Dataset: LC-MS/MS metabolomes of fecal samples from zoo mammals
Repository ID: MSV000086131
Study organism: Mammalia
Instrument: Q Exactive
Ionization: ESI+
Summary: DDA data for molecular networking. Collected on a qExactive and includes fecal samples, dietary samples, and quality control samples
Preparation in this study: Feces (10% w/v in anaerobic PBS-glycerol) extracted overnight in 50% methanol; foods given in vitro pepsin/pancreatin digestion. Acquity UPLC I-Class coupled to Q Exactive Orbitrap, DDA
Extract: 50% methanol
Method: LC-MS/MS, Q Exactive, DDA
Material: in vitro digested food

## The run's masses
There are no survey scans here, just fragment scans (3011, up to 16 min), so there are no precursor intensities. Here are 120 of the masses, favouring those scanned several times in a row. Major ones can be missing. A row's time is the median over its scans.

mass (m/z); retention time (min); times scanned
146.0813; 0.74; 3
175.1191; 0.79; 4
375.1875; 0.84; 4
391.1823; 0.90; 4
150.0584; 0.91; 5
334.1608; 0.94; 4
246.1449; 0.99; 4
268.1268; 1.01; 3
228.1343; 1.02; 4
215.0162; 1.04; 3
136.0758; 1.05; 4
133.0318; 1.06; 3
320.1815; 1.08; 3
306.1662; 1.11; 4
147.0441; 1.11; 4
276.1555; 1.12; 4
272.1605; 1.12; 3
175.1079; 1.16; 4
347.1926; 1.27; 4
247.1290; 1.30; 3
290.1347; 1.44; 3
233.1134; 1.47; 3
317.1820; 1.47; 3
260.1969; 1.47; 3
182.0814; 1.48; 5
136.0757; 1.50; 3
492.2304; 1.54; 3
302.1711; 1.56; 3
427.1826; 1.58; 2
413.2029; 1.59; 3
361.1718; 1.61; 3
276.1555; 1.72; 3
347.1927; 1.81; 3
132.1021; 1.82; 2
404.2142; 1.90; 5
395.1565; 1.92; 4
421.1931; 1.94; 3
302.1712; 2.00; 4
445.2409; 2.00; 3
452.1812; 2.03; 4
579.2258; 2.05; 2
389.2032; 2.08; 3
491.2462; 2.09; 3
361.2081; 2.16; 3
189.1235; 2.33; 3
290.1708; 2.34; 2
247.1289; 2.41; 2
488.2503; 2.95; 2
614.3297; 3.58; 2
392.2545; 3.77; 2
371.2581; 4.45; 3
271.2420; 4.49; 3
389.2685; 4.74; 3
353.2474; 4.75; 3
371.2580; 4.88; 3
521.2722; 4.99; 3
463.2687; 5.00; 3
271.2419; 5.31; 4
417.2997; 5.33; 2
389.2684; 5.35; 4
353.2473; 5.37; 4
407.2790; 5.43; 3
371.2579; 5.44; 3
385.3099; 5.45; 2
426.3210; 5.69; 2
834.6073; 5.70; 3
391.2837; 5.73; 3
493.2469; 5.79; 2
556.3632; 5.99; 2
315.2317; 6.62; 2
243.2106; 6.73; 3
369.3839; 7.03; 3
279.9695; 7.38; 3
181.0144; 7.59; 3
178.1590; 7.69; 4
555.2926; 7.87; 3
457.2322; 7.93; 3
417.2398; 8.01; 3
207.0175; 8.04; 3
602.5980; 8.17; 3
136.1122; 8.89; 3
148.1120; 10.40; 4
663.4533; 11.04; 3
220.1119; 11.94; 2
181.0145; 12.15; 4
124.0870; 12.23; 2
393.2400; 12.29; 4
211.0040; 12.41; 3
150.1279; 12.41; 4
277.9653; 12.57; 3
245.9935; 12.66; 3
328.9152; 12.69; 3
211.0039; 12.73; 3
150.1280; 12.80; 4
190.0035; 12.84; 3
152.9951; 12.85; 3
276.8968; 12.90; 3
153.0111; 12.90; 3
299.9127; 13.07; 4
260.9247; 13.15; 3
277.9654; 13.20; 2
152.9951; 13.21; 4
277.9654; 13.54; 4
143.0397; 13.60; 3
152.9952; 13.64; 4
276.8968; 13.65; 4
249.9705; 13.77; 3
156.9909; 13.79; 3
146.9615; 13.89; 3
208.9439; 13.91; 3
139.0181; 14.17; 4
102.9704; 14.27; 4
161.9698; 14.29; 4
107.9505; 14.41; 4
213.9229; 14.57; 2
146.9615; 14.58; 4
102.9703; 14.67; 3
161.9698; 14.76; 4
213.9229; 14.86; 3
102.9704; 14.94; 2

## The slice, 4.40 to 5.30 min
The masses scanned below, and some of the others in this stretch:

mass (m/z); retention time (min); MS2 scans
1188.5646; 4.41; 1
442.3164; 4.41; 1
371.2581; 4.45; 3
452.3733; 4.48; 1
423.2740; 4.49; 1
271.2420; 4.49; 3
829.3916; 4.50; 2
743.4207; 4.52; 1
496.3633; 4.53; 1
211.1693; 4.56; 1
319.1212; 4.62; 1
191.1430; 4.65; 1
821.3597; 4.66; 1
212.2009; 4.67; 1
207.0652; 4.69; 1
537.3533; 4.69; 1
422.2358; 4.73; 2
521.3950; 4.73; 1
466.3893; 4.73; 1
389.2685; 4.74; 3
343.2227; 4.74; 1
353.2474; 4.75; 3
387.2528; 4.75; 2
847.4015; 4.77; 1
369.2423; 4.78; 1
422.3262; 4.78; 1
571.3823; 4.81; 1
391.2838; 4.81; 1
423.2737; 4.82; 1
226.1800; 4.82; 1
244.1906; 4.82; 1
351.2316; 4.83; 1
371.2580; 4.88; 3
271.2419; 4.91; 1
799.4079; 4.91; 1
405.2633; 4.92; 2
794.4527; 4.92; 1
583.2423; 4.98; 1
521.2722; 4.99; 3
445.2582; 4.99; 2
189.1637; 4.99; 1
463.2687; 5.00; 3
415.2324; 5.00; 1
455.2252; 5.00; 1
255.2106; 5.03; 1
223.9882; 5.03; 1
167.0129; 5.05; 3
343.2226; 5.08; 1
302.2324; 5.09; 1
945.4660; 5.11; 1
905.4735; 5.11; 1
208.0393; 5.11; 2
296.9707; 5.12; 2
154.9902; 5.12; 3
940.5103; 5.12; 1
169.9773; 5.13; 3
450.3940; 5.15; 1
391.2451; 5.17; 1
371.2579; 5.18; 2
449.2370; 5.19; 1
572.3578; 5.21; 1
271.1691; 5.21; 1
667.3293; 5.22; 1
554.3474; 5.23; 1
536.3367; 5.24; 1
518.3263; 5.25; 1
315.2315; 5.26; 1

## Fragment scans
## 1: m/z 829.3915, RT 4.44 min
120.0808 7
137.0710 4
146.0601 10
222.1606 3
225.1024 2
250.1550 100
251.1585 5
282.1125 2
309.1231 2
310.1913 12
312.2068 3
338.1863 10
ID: Tentative composition C47H53N6O8+. Another ion of the same compound would help confirm this. Estimated probability 0.63.
Annotated peaks: m/z 338.1863 C20H24N3O2+; m/z 310.1913 C19H24N3O+; m/z 250.1550 C13H20N3O2+; m/z 146.0601 C9H8NO+; m/z 137.0710 C7H9N2O+; m/z 120.0808 C8H10N+

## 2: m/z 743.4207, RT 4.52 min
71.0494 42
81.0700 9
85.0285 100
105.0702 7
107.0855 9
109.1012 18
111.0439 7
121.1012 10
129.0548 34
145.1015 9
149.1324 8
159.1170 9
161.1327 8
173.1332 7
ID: Likely formula C38H62O14 ([M+H]+, ion C38H63O14+). Estimated probability 0.78.
Annotated peaks: m/z 173.1332 C13H17+; m/z 161.1327 C12H17+; m/z 159.1170 C12H15+; m/z 149.1324 C11H17+; m/z 145.1015 C11H13+; m/z 129.0548 C6H9O3+; m/z 121.1012 C9H13+; m/z 111.0439 C6H7O2+; m/z 109.1012 C8H13+; m/z 107.0855 C8H11+; m/z 105.0702 C8H9+; m/z 85.0285 C4H5O2+; m/z 81.0700 C6H9+; m/z 71.0494 C4H7O+

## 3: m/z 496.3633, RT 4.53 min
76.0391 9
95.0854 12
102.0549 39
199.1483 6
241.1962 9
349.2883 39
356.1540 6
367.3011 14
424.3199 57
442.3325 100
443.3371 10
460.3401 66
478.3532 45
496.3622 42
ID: Likely formula C28H49NO6 ([M+H]+, ion C28H50NO6+). Estimated probability 0.90. Likely class: Steroids and steroid derivatives.
Annotated peaks: m/z 496.3622 C28H50NO6+ precursor; m/z 478.3532 C28H48NO5+ (H2O lost); m/z 442.3325 C28H44NO3+ (3 H2O lost); m/z 424.3199 C28H42NO2+; m/z 349.2883 C26H37+; m/z 199.1483 C15H19+; m/z 102.0549 C4H8NO2+; m/z 95.0854 C7H11+; m/z 76.0391 C2H6NO2+

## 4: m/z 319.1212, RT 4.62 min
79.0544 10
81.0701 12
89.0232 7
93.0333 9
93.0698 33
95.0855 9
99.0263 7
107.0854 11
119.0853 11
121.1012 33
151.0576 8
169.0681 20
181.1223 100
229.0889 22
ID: Tentative composition C14H23O6S+. Estimated probability 0.52.
Annotated peaks: m/z 229.0889 C11H17O3S+ (C3H6O3 lost); m/z 181.1223 C11H17O2+; m/z 169.0681 C9H13OS+; m/z 151.0576 C9H11S+; m/z 121.1012 C9H13+; m/z 119.0853 C9H11+; m/z 107.0854 C8H11+; m/z 99.0263 C5H7S+; m/z 95.0855 C7H11+; m/z 93.0698 C7H9+; m/z 93.0333 C6H5O+; m/z 89.0232 C3H5O3+; m/z 81.0701 C6H9+; m/z 79.0544 C6H7+

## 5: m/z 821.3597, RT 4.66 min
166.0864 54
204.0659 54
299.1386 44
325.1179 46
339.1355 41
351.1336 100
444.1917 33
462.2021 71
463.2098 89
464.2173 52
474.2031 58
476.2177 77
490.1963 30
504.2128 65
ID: Low-mass fragments fit 166.0864 C9H12NO2+. No confident formula. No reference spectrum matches.

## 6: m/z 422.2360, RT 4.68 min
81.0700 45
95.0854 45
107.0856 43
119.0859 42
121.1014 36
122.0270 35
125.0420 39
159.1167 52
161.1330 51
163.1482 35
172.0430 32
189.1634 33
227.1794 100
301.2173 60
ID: Likely formula C23H35NO4S ([M+H]+, ion C23H36NO4S+). Estimated probability 0.76.
Annotated peaks: m/z 227.1794 C17H23+; m/z 189.1634 C14H21+; m/z 172.0430 C7H10NO2S+; m/z 163.1482 C12H19+; m/z 161.1330 C12H17+; m/z 159.1167 C12H15+; m/z 125.0420 C7H9S+; m/z 122.0270 C3H8NO2S+; m/z 121.1014 C9H13+; m/z 119.0859 C9H11+; m/z 107.0856 C8H11+; m/z 95.0854 C7H11+; m/z 81.0700 C6H9+

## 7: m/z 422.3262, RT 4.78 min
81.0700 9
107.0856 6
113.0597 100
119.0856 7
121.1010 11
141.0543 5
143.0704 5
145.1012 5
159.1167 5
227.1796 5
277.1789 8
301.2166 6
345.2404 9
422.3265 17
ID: Ion formula C25H44NO4+; adduct and structure open. Estimated probability 0.99.
Annotated peaks: m/z 422.3265 C25H44NO4+ precursor; m/z 277.1789 C17H25O3+; m/z 227.1796 C17H23+; m/z 159.1167 C12H15+; m/z 145.1012 C11H13+; m/z 143.0704 C7H11O3+; m/z 141.0543 C7H9O3+; m/z 121.1010 C9H13+; m/z 119.0856 C9H11+; m/z 113.0597 C6H9O2+; m/z 107.0856 C8H11+; m/z 81.0700 C6H9+

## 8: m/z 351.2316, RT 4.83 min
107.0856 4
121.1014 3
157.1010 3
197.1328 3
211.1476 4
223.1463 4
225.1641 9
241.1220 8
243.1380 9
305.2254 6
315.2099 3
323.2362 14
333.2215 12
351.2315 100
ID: Ion formula C24H31O2+; adduct and structure open. Estimated probability 1.00. Likely class: Steroids and steroid derivatives.
Annotated peaks: m/z 351.2315 C24H31O2+ precursor; m/z 333.2215 C24H29O+ (H2O lost); m/z 323.2362 C23H31O+ (CO lost); m/z 315.2099 C24H27+ (2 H2O lost); m/z 305.2254 C23H29+ (CH2O2 lost); m/z 243.1380 C16H19O2+; m/z 241.1220 C16H17O2+; m/z 225.1641 C17H21+; m/z 211.1476 C16H19+; m/z 197.1328 C15H17+; m/z 157.1010 C12H13+; m/z 121.1014 C9H13+; m/z 107.0856 C8H11+

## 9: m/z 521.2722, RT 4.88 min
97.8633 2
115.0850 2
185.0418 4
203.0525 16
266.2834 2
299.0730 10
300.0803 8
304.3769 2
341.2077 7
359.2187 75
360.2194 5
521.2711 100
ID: Likely formula C26H42O9 ([M+Na]+, ion C26H42NaO9+). Estimated probability 0.97.
Annotated peaks: m/z 521.2711 C26H42NaO9+ precursor; m/z 359.2187 C20H32NaO4+; m/z 341.2077 C20H30NaO3+; m/z 299.0730 C11H16NaO8+; m/z 203.0525 C6H12NaO6+; m/z 185.0418 C6H10NaO5+

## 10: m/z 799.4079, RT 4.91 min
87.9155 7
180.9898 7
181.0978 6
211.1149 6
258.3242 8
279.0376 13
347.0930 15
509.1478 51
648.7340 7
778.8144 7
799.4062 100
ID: Tentative composition C38H64NaO16+. Estimated probability 0.72.
Annotated peaks: m/z 799.4062 C38H64NaO16+ precursor; m/z 509.1478 C18H30NaO15+

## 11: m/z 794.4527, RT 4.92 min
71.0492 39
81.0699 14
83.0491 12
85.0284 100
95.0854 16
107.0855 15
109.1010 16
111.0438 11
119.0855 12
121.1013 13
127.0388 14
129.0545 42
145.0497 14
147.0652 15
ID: Likely formula C38H64O16 ([M+NH4]+, ion C38H68NO16+). Estimated probability 0.99. Likely class: Prenol lipids.
Annotated peaks: m/z 147.0652 C6H11O4+; m/z 145.0497 C6H9O4+; m/z 129.0545 C6H9O3+; m/z 127.0388 C6H7O3+; m/z 121.1013 C9H13+; m/z 119.0855 C9H11+; m/z 111.0438 C6H7O2+; m/z 109.1010 C8H13+; m/z 107.0855 C8H11+; m/z 95.0854 C7H11+; m/z 85.0284 C4H5O2+; m/z 83.0491 C5H7O+; m/z 81.0699 C6H9+; m/z 71.0492 C4H7O+

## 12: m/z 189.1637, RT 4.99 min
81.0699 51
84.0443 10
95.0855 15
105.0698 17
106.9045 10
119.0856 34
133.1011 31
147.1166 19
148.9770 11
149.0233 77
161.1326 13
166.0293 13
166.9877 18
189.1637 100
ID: Ion formula C14H21+; adduct and structure open. Estimated probability 1.00.
Annotated peaks: m/z 189.1637 C14H21+ precursor; m/z 161.1326 C12H17+ (C2H4 lost); m/z 147.1166 C11H15+ (C3H6 lost); m/z 133.1011 C10H13+ (C4H8 lost); m/z 119.0856 C9H11+ (C5H10 lost); m/z 105.0698 C8H9+ (C6H12 lost); m/z 95.0855 C7H11+ (C7H10 lost); m/z 81.0699 C6H9+
Candidates for C14H22O [M+H-H2O]+, with the chance of each: C=C(C)C1CCC2(C)CCC(O)C=C2C1, p=6%; CC1(O)CCC2C=CCC3C(C21)C3(C)C (in silico), p=3%; CC1=CC2(C=CC(C)O2)C(C(C)C)CC1, p=3%; none of these, p=88%

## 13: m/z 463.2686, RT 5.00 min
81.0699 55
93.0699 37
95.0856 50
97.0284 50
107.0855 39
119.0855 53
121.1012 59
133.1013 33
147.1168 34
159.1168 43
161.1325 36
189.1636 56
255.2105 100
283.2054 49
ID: Tentative composition C26H39O7+. Estimated probability 0.50.
Annotated peaks: m/z 283.2054 C20H27O+; m/z 255.2105 C19H27+; m/z 189.1636 C14H21+; m/z 161.1325 C12H17+; m/z 159.1168 C12H15+; m/z 147.1168 C11H15+; m/z 133.1013 C10H13+; m/z 121.1012 C9H13+; m/z 119.0855 C9H11+; m/z 107.0855 C8H11+; m/z 97.0284 C5H5O2+; m/z 95.0856 C7H11+; m/z 93.0699 C7H9+; m/z 81.0699 C6H9+

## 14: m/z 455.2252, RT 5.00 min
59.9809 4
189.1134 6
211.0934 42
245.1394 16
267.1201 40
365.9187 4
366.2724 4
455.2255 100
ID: Tentative composition C21H36NaO9+.
Annotated peaks: m/z 455.2255 C21H36NaO9+ precursor; m/z 267.1201 C12H20NaO5+; m/z 211.0934 C9H16NaO4+

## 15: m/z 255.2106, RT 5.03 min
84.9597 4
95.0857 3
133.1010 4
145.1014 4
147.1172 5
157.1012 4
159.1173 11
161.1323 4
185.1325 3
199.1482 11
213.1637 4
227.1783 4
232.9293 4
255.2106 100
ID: Ion formula C19H27+; adduct and structure open. Estimated probability 1.00.
Annotated peaks: m/z 255.2106 C19H27+ precursor; m/z 213.1637 C16H21+ (C3H6 lost); m/z 199.1482 C15H19+ (C4H8 lost); m/z 185.1325 C14H17+ (C5H10 lost); m/z 161.1323 C12H17+ (C7H10 lost); m/z 159.1173 C12H15+ (C7H12 lost); m/z 157.1012 C12H13+ (C7H14 lost); m/z 147.1172 C11H15+; m/z 145.1014 C11H13+; m/z 133.1010 C10H13+; m/z 95.0857 C7H11+

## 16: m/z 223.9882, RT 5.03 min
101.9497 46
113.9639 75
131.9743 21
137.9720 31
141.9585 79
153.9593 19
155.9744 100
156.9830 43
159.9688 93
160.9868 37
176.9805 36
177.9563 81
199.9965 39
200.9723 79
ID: Likely inorganic or metal-containing ion. Estimated probability 0.80.

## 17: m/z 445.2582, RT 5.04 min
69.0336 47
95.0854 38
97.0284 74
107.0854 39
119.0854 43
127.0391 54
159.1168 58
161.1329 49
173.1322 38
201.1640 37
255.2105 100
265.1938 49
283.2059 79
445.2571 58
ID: Ion formula C26H37O6+; adduct and structure open. Estimated probability 0.97.
Annotated peaks: m/z 445.2571 C26H37O6+ precursor; m/z 283.2059 C20H27O+; m/z 255.2105 C19H27+; m/z 201.1640 C15H21+; m/z 173.1322 C13H17+; m/z 161.1329 C12H17+; m/z 159.1168 C12H15+; m/z 127.0391 C6H7O3+; m/z 119.0854 C9H11+; m/z 107.0854 C8H11+; m/z 97.0284 C5H5O2+; m/z 95.0854 C7H11+; m/z 69.0336 C4H5O+

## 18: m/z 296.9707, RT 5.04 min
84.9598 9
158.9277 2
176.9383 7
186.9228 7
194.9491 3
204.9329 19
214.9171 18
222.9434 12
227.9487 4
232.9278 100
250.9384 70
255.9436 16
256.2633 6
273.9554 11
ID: Likely inorganic or metal-containing ion. Estimated probability 0.80.

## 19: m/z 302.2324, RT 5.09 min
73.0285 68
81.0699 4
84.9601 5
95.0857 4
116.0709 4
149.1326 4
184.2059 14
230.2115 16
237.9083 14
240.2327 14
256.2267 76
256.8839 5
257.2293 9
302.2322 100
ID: Tentative composition C16H32NO4+. Estimated probability 0.89.
Annotated peaks: m/z 302.2322 C16H32NO4+ precursor; m/z 256.2267 C15H30NO2+ (CH2O2 lost); m/z 240.2327 C15H30NO+ (CH2O3 lost); m/z 230.2115 C13H28NO2+ (C3H4O2 lost); m/z 184.2059 C12H26N+; m/z 149.1326 C11H17+; m/z 116.0709 C5H10NO2+; m/z 95.0857 C7H11+; m/z 81.0699 C6H9+; m/z 73.0285 C3H5O2+

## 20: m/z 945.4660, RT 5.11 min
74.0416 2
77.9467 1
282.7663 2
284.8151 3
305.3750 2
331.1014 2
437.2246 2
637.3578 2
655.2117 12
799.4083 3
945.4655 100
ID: Ion formula C44H74NaO20+; adduct and structure open. Another ion of the same compound would help confirm this.

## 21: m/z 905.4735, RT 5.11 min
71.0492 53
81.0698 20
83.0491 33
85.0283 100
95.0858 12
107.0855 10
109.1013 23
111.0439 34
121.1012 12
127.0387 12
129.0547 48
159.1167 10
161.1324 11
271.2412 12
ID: Tentative composition C44H73O19+. Estimated probability 0.86.
Annotated peaks: m/z 271.2412 C20H31+; m/z 161.1324 C12H17+; m/z 159.1167 C12H15+; m/z 129.0547 C6H9O3+; m/z 127.0387 C6H7O3+; m/z 121.1012 C9H13+; m/z 111.0439 C6H7O2+; m/z 109.1013 C8H13+; m/z 107.0855 C8H11+; m/z 95.0858 C7H11+; m/z 85.0283 C4H5O2+; m/z 83.0491 C5H7O+; m/z 81.0698 C6H9+; m/z 71.0492 C4H7O+

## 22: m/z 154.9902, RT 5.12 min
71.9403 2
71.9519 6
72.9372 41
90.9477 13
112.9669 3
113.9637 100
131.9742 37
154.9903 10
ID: Likely inorganic or metal-containing ion. Estimated probability 0.80.

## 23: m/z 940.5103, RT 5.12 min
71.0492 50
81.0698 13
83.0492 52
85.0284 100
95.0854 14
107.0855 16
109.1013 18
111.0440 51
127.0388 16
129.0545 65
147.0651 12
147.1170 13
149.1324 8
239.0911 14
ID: [M+NH4]+ of C44H74O20: Hexsose-deoxyHexose + Hexsose-deoxyHexose + C20H32, C=CC(C)(CCC=C(C)CCC=C(C)CCC=C(C)COC1OC(COC2OC(C)C(O)C(O)C2O)C(O)C(O)C1O)OC1OC(CO)C(OC2OC(C)C(O)C(O)C2O)C(O)C1O, or an isomer much like it. Estimated probability 0.92. Likely class: Prenol lipids.
Annotated peaks: m/z 239.0911 C12H15O5+; m/z 149.1324 C11H17+; m/z 147.1170 C11H15+; m/z 147.0651 C6H11O4+; m/z 129.0545 C6H9O3+; m/z 127.0388 C6H7O3+; m/z 111.0440 C6H7O2+; m/z 109.1013 C8H13+; m/z 107.0855 C8H11+; m/z 95.0854 C7H11+; m/z 85.0284 C4H5O2+; m/z 83.0492 C5H7O+; m/z 81.0698 C6H9+; m/z 71.0492 C4H7O+

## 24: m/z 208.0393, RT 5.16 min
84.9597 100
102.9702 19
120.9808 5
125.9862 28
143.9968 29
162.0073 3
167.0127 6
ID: Reads as calcium adduct ion (CaC7H10N3O2+). Estimated probability 0.80.

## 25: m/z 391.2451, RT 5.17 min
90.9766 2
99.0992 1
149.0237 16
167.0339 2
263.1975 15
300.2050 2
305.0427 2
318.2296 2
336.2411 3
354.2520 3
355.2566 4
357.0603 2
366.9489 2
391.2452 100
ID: Tentative composition C21H36NaO5+. Estimated probability 0.76.
Annotated peaks: m/z 391.2452 C21H36NaO5+ precursor; m/z 300.2050 C18H29NaO2+•; m/z 263.1975 C15H28NaO2+; m/z 167.0339 C8H7O4+; m/z 149.0237 C8H5O3+
Candidates for C21H36O5 [M+Na]+, with the chance of each: 3-[2-hydroxy-3-(4-nonylphenoxy)propoxy]propane-1,2-diol, CCCCCCCCCc1ccc(OCC(O)COCC(O)CO)cc1, p=8%; CCCCCCCc1ccc(OCCOCCOCCOCCO)cc1 (in silico), p=8%; OCCCCCCCCCc1ccc(OCCOCCOCCO)cc1 (in silico), p=4%; none of these, p=80%

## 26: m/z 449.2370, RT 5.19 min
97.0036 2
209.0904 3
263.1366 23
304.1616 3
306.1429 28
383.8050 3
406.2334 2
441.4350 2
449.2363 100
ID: Tentative composition C20H34N4NaO6+. Estimated probability 0.55.
Annotated peaks: m/z 449.2363 C20H34N4NaO6+ precursor; m/z 306.1429 C13H21N3NaO4+; m/z 263.1366 C12H20N2NaO3+; m/z 209.0904 C8H14N2NaO3+; m/z 97.0036 C3HN2O2+
Candidates for C20H34N4O6 [M+Na]+, with the chance of each: O=C=NCCCCCCNC(=O)OCCCCOC(=O)NCCCCCCN=C=O, p=12%; CC(CCOC(=O)NCCCCCCN=C=O)OC(=O)NCCCCCCN=C=O, p=5%; none of these, p=83%

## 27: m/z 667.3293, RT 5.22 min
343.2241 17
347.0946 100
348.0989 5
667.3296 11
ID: Likely formula C32H52O13 ([M+Na]+, ion C32H52NaO13+). Estimated probability 0.98. Likely class: Prenol lipids.
Annotated peaks: m/z 667.3296 C32H52NaO13+ precursor; m/z 347.0946 C12H20NaO10+; m/z 343.2241 C20H32NaO3+

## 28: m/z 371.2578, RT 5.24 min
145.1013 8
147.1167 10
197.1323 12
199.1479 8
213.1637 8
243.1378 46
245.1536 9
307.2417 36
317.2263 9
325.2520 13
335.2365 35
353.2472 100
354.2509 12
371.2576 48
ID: Ion formula C24H35O3+; adduct and structure open. This scan alone may not settle the call. Estimated probability 0.96.
Annotated peaks: m/z 371.2576 C24H35O3+ precursor; m/z 353.2472 C24H33O2+ (H2O lost); m/z 335.2365 C24H31O+ (2 H2O lost); m/z 325.2520 C23H33O+ (CH2O2 lost); m/z 317.2263 C24H29+ (3 H2O lost); m/z 307.2417 C23H31+ (CH2O2 + H2O lost); m/z 245.1536 C16H21O2+; m/z 243.1378 C16H19O2+; m/z 213.1637 C16H21+; m/z 199.1479 C15H19+; m/z 197.1323 C15H17+; m/z 147.1167 C11H15+; m/z 145.1013 C11H13+

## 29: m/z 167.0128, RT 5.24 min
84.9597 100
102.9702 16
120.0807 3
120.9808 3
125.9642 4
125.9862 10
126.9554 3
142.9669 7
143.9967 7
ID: Likely inorganic or metal-containing ion. Estimated probability 0.80.

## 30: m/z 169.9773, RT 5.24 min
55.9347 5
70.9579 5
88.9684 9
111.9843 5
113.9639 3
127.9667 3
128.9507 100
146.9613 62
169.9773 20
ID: Likely inorganic or metal-containing ion. Estimated probability 0.80.

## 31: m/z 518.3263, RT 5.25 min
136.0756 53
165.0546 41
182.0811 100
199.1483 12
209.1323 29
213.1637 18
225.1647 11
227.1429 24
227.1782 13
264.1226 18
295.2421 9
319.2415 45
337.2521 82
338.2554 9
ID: Tentative composition C33H44NO4+. Estimated probability 0.69. Likely class: Steroids and steroid derivatives.
Annotated peaks: m/z 337.2521 C24H33O+; m/z 319.2415 C24H31+; m/z 295.2421 C22H31+; m/z 264.1226 C14H18NO4+; m/z 227.1429 C16H19O+; m/z 225.1647 C17H21+; m/z 213.1637 C16H21+; m/z 209.1323 C16H17+; m/z 199.1483 C15H19+; m/z 182.0811 C9H12NO3+; m/z 165.0546 C9H9O3+; m/z 136.0756 C8H10NO+

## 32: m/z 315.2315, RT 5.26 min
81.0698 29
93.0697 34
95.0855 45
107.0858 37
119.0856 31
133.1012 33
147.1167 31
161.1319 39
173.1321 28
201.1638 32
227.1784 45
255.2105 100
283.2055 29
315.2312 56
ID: Ion formula C21H31O2+; adduct and structure open. Estimated probability 1.00.
Annotated peaks: m/z 315.2312 C21H31O2+ precursor; m/z 283.2055 C20H27O+ (CH4O lost); m/z 255.2105 C19H27+ (C2H4O2 lost); m/z 201.1638 C15H21+; m/z 173.1321 C13H17+; m/z 161.1319 C12H17+; m/z 147.1167 C11H15+; m/z 133.1012 C10H13+; m/z 119.0856 C9H11+; m/z 107.0858 C8H11+; m/z 95.0855 C7H11+; m/z 93.0697 C7H9+; m/z 81.0698 C6H9+

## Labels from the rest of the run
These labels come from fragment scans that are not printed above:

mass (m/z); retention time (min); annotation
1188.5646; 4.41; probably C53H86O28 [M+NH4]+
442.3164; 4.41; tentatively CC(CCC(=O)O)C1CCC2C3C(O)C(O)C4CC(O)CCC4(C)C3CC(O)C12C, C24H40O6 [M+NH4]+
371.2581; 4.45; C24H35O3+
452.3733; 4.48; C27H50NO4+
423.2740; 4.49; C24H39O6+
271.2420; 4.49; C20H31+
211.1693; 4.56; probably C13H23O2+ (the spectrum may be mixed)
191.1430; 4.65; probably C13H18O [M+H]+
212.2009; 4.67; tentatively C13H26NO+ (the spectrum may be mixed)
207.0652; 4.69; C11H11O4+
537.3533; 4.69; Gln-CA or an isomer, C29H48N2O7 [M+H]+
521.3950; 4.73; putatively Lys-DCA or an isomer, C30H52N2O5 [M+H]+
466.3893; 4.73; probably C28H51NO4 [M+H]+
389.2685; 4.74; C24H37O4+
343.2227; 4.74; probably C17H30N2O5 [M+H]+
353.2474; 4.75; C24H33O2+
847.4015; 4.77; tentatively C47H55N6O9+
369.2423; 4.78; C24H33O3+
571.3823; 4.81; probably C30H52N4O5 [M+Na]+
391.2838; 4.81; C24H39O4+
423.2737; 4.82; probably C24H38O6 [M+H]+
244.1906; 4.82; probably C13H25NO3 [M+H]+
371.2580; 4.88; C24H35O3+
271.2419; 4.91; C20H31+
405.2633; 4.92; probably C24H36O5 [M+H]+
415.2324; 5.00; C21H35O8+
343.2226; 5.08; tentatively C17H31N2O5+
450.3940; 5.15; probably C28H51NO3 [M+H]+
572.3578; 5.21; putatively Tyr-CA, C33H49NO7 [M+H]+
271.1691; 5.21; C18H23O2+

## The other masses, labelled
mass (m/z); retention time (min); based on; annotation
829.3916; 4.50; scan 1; tentatively C47H53N6O8+
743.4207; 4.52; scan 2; probably C38H62O14 [M+H]+
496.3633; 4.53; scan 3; probably C28H49NO6 [M+H]+
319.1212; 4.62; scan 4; tentatively C14H23O6S+
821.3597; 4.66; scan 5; unknown
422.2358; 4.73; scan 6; probably C23H35NO4S [M+H]+
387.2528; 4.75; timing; probably [M+H-2H2O]+ of the molecule that gives 423.2737 (C24H38O6)
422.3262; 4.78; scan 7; C25H44NO4+
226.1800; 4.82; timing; probably [M+H-H2O]+ of the molecule that gives 244.1906 (C13H25NO3)
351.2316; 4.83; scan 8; C24H31O2+
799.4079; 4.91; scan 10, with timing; probably [M+Na]+ of the molecule that gives 794.4527 (C38H64O16)
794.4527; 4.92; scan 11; probably C38H64O16 [M+NH4]+
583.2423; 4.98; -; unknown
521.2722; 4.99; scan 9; probably C26H42O9 [M+Na]+
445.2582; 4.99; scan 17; C26H37O6+
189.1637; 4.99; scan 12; C14H21+
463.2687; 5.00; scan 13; tentatively C26H39O7+
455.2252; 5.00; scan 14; tentatively C21H36NaO9+
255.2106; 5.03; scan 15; C19H27+
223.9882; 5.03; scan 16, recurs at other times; probably an inorganic or metal-containing ion (perhaps background, or a peak's tail)
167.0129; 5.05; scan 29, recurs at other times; probably an inorganic or metal-containing ion (perhaps background, or a peak's tail)
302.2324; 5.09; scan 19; tentatively C16H32NO4+
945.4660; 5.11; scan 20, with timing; probably [M+Na]+ of the molecule that gives 940.5103 (C44H74O20)
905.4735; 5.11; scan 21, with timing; probably [M+H-H2O]+ of the molecule that gives 940.5103 (C44H74O20)
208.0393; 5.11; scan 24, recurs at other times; probably a calcium adduct ion (perhaps background, or a peak's tail)
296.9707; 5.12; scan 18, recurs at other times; probably an inorganic or metal-containing ion (perhaps background, or a peak's tail)
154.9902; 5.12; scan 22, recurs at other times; probably an inorganic or metal-containing ion (perhaps background, or a peak's tail)
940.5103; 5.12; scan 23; Hexsose-deoxyHexose + Hexsose-deoxyHexose + C20H32 or an isomer, C44H74O20 [M+NH4]+
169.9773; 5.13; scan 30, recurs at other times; probably an inorganic or metal-containing ion (perhaps background, or a peak's tail)
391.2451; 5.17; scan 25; tentatively C21H36NaO5+
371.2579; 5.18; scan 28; probably C24H35O3+
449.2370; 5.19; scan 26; tentatively C20H34N4NaO6+
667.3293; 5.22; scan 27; probably C32H52O13 [M+Na]+
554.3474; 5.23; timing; probably [M+H-H2O]+ of the molecule that gives 572.3578 (putatively Tyr-CA)
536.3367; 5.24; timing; probably [M+H-2H2O]+ of the molecule that gives 572.3578 (putatively Tyr-CA)
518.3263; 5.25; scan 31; tentatively C33H44NO4+
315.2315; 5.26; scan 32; C21H31O2+

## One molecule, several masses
- At 4.82 min, 2 masses probably come from one molecule, C24H38O6: 423.2737 [M+H]+ and 387.2528 [M+H-2H2O]+.
- At 4.82 min, 2 masses probably come from one molecule, C13H25NO3: 244.1906 [M+H]+ and 226.1800 [M+H-H2O]+.
- At 4.92 min, 2 masses probably come from one molecule, C38H64O16: 794.4527 [M+NH4]+ and 799.4079 [M+Na]+.
- At 5.12 min, 3 masses probably come from one molecule, Hexsose-deoxyHexose + Hexsose-deoxyHexose + C20H32 or an isomer (C44H74O20): 940.5103 [M+NH4]+, 945.4660 [M+Na]+ and 905.4735 [M+H-H2O]+.
- At 5.21 min, 3 masses probably come from one molecule, putatively Tyr-CA (C33H49NO7): 572.3578 [M+H]+, 554.3474 [M+H-H2O]+ and 536.3367 [M+H-2H2O]+.